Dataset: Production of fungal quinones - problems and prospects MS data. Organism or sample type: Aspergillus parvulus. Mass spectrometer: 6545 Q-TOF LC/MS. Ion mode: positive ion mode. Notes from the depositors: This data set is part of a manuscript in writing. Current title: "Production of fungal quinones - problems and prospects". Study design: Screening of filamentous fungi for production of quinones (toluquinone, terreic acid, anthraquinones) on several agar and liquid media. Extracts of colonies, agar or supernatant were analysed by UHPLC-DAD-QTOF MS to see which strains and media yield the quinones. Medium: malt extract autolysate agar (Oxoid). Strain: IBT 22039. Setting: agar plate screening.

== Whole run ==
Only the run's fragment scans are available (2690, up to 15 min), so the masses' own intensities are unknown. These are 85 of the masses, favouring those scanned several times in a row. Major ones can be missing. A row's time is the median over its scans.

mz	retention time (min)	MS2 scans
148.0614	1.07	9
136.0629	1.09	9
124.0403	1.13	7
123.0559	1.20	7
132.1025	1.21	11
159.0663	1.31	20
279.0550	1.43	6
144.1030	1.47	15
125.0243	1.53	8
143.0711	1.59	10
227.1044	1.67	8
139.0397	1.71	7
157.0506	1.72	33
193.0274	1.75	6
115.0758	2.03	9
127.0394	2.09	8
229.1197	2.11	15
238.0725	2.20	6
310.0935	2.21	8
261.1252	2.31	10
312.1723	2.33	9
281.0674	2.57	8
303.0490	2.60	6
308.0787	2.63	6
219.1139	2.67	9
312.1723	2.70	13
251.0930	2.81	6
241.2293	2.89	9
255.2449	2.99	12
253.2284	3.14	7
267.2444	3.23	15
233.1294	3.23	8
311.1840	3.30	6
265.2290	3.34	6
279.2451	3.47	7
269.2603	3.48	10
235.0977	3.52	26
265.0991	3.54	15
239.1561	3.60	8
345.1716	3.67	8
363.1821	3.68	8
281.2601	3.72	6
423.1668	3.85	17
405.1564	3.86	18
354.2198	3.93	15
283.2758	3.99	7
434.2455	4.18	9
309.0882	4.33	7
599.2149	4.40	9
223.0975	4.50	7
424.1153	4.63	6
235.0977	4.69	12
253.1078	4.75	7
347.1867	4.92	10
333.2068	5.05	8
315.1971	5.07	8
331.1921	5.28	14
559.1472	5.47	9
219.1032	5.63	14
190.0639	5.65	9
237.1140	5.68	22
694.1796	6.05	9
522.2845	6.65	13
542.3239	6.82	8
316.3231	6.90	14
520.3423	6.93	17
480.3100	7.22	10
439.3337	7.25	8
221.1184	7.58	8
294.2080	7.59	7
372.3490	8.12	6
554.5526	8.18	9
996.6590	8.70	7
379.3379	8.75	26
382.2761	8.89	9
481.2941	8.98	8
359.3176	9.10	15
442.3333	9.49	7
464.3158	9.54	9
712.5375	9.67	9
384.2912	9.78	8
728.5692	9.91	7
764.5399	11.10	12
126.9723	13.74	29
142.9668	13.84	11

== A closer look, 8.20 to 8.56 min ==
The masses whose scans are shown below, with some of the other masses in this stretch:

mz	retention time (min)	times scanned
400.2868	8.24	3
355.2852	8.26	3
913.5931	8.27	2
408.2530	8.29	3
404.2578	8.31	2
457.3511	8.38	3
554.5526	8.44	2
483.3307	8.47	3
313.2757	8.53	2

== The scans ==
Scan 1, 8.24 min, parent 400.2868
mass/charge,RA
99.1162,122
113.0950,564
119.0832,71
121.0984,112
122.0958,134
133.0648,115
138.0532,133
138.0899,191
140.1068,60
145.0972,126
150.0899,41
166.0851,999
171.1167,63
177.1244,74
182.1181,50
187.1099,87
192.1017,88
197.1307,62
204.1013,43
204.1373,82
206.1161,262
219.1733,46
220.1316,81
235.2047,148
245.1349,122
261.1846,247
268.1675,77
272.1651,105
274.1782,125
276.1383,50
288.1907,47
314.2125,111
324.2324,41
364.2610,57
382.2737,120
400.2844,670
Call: Ion C25H38NO3+, likely [M+H]+ of C25H37NO3; structure open.
Fragment ions: 400.2844: C25H38NO3+ precursor; 382.2737: C25H36NO2+ (loss of H2O); 364.2610: C25H34NO+ (loss of 2 H2O); 274.1782: C17H24NO2+ (loss of C8H14O); 268.1675: C18H22NO+ (loss of C7H16O2); 261.1846: C17H25O2+ (loss of C8H13NO); 235.2047: C16H27O+ (loss of C9H11NO2); 220.1316: C13H18NO2+ (loss of C12H20O); 219.1733: C15H23O+ (loss of C10H15NO2); 206.1161: C12H16NO2+ (loss of C13H22O); 204.1373: C13H18NO+ (loss of C12H20O2); 204.1013: C12H14NO2+ (loss of C13H24O); 197.1307: C15H17+; 192.1017: C11H14NO2+; 187.1099: C13H15O+; 171.1167: C13H15+; 166.0851: C9H12NO2+; 150.0899: C9H12NO+; 140.1068: C8H14NO+; 138.0899: C8H12NO+; 138.0532: C7H8NO2+; 133.0648: C9H9O+; 122.0958: C8H12N+; 113.0950: C7H13O+; 99.1162: C7H15+
Structure candidates for C25H37NO3 [M+H]+, most likely first: CC(C)CC1C=C(C(=O)C2C3C(C)CC(C)CC3C=CC2C2(C)OC2C)C(=O)N1 (in silico): 0.12; CC1=CC2CCCC(C)C2C(C(O)=C2C=C(CC(C)C)NC2=O)C1C1(C)OC1C (in silico): 0.05; CC=C(C)C1C(C(O)=C2C=C(CC(C)C)NC2=O)C2C(C)CCCC2C2OC21C (in silico): 0.03; none of these: 0.80

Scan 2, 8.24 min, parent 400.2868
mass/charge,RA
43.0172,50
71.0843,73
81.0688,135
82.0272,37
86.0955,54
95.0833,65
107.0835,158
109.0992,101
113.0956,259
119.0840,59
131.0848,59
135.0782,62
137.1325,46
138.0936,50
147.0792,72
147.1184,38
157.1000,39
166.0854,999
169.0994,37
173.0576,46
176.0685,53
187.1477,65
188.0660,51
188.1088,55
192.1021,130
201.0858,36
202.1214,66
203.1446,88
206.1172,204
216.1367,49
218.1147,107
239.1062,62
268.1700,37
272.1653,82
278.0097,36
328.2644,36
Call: Ion C25H38NO3+, likely [M+H]+ of C25H37NO3; structure open.
Fragment ions: 218.1147: C13H16NO2+ (loss of C12H22O); 216.1367: C14H18NO+ (loss of C11H20O2); 206.1172: C12H16NO2+ (loss of C13H22O); 202.1214: C13H16NO+ (loss of C12H22O2); 187.1477: C14H19+; 176.0685: C10H10NO2+; 173.0576: C11H9O2+; 166.0854: C9H12NO2+; 147.0792: C10H11O+; 137.1325: C10H17+; 131.0848: C10H11+; 119.0840: C9H11+; 113.0956: C7H13O+; 86.0955: C5H12N+; 81.0688: C6H9+; 71.0843: C5H11+; 43.0172: C2H3O+
Structure candidates for C25H37NO3 [M+H]+, most likely first: CC1=CC2C=C(C)C(C)C3C(CC(C)C)NC(=O)C23C(=O)C=CC(O)CC(C)C1 (in silico): 0.10; CC(C)CC1C=C(C(=O)C2C3C(C)CC(C)CC3C=CC2C2(C)OC2C)C(=O)N1 (in silico): 0.03; none of these: 0.87

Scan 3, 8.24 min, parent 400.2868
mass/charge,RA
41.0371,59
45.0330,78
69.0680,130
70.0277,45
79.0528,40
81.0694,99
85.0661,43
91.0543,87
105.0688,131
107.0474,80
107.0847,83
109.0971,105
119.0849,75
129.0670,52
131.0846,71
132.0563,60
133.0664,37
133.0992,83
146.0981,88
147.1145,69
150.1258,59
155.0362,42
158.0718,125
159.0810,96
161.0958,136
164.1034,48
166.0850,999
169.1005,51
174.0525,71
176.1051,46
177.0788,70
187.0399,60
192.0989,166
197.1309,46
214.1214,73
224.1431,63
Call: Ion formula probably C25H38NO3+.
Fragment ions: 224.1431: C16H18N+ (loss of C9H20O3); 214.1214: C14H16NO+ (loss of C11H22O2); 197.1309: C15H17+; 176.1051: C11H14NO+; 169.1005: C13H13+; 166.0850: C9H12NO2+; 161.0958: C11H13O+; 158.0718: C11H10O+•; 150.1258: C10H16N+; 131.0846: C10H11+; 119.0849: C9H11+; 107.0847: C8H11+; 107.0474: C7H7O+; 105.0688: C8H9+; 91.0543: C7H7+; 81.0694: C6H9+; 79.0528: C6H7+; 70.0277: C3H4NO+; 45.0330: C2H5O+

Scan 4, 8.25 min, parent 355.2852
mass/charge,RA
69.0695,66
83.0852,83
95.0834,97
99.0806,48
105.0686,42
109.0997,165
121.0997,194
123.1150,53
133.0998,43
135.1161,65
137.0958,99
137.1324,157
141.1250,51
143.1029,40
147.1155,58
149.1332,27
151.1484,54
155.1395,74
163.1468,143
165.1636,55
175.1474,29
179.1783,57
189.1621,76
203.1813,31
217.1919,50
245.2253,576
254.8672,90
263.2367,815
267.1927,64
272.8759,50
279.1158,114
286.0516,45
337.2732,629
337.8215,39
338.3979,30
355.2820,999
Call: Level 3: C21H38O4 | [M+H]+ | MG 18:2 or isomer. Belongs to monoacylglycerol.
Fragment ions: 355.2820: C21H39O4+ precursor; 337.2732: C21H37O3+ (loss of H2O); 263.2367: C18H31O+ (loss of C3H8O3); 245.2253: C18H29+; 189.1621: C14H21+; 179.1783: C13H23+ (loss of C8H16O4); 175.1474: C13H19+; 165.1636: C12H21+ (loss of C9H18O4); 163.1468: C12H19+ (loss of C9H20O4); 147.1155: C11H15+; 137.1324: C10H17+; 135.1161: C10H15+; 133.0998: C10H13+; 123.1150: C9H15+; 121.0997: C9H13+; 109.0997: C8H13+; 105.0686: C8H9+; 99.0806: C6H11O+; 83.0852: C6H11+

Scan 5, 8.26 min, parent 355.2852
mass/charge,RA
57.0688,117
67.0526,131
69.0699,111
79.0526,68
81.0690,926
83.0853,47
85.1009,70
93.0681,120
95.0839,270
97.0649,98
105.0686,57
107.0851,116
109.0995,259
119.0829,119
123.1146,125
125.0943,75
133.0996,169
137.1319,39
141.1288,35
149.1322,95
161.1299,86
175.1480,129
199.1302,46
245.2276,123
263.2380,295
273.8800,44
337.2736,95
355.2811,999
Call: Ion formula C21H39O4+; adduct and structure open.
Fragment ions: 355.2811: C21H39O4+ precursor; 337.2736: C21H37O3+ (loss of H2O); 175.1480: C13H19+; 149.1322: C11H17+; 137.1319: C10H17+; 133.0996: C10H13+; 125.0943: C8H13O+; 109.0995: C8H13+; 107.0851: C8H11+; 105.0686: C8H9+; 97.0649: C6H9O+; 95.0839: C7H11+; 85.1009: C6H13+; 83.0853: C6H11+; 81.0690: C6H9+; 69.0699: C5H9+; 57.0688: C4H9+

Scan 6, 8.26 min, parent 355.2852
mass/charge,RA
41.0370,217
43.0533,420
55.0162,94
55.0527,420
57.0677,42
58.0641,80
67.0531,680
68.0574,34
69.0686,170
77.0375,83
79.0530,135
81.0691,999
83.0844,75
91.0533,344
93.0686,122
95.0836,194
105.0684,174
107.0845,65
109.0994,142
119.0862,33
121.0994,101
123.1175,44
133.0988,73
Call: Ion C21H39O4+, likely [M+H]+ of C21H38O4; structure open.
Fragment ions: 121.0994: C9H13+; 107.0845: C8H11+; 105.0684: C8H9+; 93.0686: C7H9+; 91.0533: C7H7+; 83.0844: C6H11+; 81.0691: C6H9+; 79.0530: C6H7+; 77.0375: C6H5+; 69.0686: C5H9+; 67.0531: C5H7+; 43.0533: C3H7+

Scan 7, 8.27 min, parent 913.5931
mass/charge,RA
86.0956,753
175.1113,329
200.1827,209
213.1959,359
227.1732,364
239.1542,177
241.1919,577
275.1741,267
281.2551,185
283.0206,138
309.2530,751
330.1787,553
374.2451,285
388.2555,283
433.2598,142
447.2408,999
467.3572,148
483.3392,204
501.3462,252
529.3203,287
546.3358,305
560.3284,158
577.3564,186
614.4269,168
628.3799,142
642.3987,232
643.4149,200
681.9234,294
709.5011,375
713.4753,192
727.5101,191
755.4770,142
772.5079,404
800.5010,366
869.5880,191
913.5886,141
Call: Mass differences fit CO2 to 869.5880. By mass alone: 86.0956 C5H12N+. No confident formula. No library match.

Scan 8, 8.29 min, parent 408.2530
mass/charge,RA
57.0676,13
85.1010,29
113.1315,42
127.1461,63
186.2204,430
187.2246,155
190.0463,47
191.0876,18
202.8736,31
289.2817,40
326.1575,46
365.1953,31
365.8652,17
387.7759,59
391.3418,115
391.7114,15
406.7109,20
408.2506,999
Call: By mass alone: 113.1315 C8H17+, 85.1010 C6H13+. No confident formula. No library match.

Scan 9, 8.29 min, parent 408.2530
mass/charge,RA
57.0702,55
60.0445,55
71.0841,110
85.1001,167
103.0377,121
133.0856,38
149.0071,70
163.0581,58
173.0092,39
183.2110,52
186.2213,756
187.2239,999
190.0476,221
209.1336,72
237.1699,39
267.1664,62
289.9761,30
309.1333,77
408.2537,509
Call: By mass alone: 103.0377 C4H7O3+, 85.1001 C6H13+, 71.0841 C5H11+, 60.0445 C2H6NO+, 57.0702 C4H9+. No confident formula. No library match.

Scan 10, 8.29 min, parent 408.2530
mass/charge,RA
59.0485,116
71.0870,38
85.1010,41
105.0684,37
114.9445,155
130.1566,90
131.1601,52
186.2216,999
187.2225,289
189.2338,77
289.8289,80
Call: By mass alone: 59.0485 C3H7O+. Formula candidates: C19H39NO6P+ 0.13. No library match.

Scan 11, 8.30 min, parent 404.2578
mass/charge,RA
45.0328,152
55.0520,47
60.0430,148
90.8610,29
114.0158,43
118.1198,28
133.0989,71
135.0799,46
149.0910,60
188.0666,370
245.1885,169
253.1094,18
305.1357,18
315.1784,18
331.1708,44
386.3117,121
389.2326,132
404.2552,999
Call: By mass alone: 149.0910 C5H13N2O3+, 135.0799 C9H11O+, 60.0430 C2H6NO+, 45.0328 C2H5O+. No confident formula. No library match.

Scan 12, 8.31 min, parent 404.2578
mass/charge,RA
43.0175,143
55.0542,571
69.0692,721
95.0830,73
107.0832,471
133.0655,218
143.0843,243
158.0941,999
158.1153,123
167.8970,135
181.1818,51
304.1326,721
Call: By mass alone: 143.0843 C11H11+, 69.0692 C5H9+, 55.0542 C4H7+, 43.0175 C2H3O+. No confident formula. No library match.

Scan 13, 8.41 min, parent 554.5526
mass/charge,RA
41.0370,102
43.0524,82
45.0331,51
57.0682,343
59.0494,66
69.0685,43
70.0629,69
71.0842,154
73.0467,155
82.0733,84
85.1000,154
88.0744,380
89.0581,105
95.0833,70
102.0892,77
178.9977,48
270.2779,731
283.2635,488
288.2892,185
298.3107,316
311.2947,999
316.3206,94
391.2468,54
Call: By mass alone: 89.0581 C4H9O2+, 88.0744 C4H10NO+, 85.1000 C6H13+, 71.0842 C5H11+, 59.0494 C3H7O+, 45.0331 C2H5O+. No confident formula. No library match.

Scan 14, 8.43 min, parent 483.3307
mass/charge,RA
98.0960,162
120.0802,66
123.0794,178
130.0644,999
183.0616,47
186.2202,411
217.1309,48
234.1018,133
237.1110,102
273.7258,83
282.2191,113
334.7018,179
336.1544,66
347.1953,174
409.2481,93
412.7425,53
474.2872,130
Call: By mass alone: 130.0644 C9H8N+, 120.0802 C8H10N+, 98.0960 C6H12N+. No confident formula. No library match.

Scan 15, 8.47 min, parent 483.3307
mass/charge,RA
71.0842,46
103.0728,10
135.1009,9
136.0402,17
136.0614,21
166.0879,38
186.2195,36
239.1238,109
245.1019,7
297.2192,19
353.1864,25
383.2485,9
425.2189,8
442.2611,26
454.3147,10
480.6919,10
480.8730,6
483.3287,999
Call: By mass alone: 135.1009 C6H15O3+, 71.0842 C5H11+. No confident formula. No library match.

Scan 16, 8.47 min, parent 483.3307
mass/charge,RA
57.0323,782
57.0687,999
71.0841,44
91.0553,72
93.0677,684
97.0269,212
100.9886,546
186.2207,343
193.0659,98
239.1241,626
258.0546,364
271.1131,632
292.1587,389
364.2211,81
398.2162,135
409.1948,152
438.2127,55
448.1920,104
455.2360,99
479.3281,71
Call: By mass alone: 57.0687 C4H9+, 57.0323 C3H5O+. No confident formula. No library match.

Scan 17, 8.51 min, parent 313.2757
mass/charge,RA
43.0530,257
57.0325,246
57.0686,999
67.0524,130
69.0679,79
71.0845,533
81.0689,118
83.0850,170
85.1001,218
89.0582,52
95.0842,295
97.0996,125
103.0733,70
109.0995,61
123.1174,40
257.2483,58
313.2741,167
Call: Ion formula C19H37O3+; adduct and structure open. Class: Glycerolipids.
Fragment ions: 313.2741: C19H37O3+ precursor; 109.0995: C8H13+; 97.0996: C7H13+; 95.0842: C7H11+; 85.1001: C6H13+; 83.0850: C6H11+; 81.0689: C6H9+; 71.0845: C5H11+; 57.0686: C4H9+; 57.0325: C3H5O+; 43.0530: C3H7+

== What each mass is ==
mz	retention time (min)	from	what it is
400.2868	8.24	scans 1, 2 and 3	probably C25H37NO3 [M+H]+
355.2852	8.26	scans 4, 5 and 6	tentatively MG 18:2 or an isomer, C21H38O4 [M+H]+
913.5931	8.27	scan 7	unlabelled
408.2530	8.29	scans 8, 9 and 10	unlabelled
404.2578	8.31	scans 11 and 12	unlabelled
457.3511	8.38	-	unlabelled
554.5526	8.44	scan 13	unlabelled
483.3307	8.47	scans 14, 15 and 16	unlabelled
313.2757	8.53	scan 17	C19H37O3+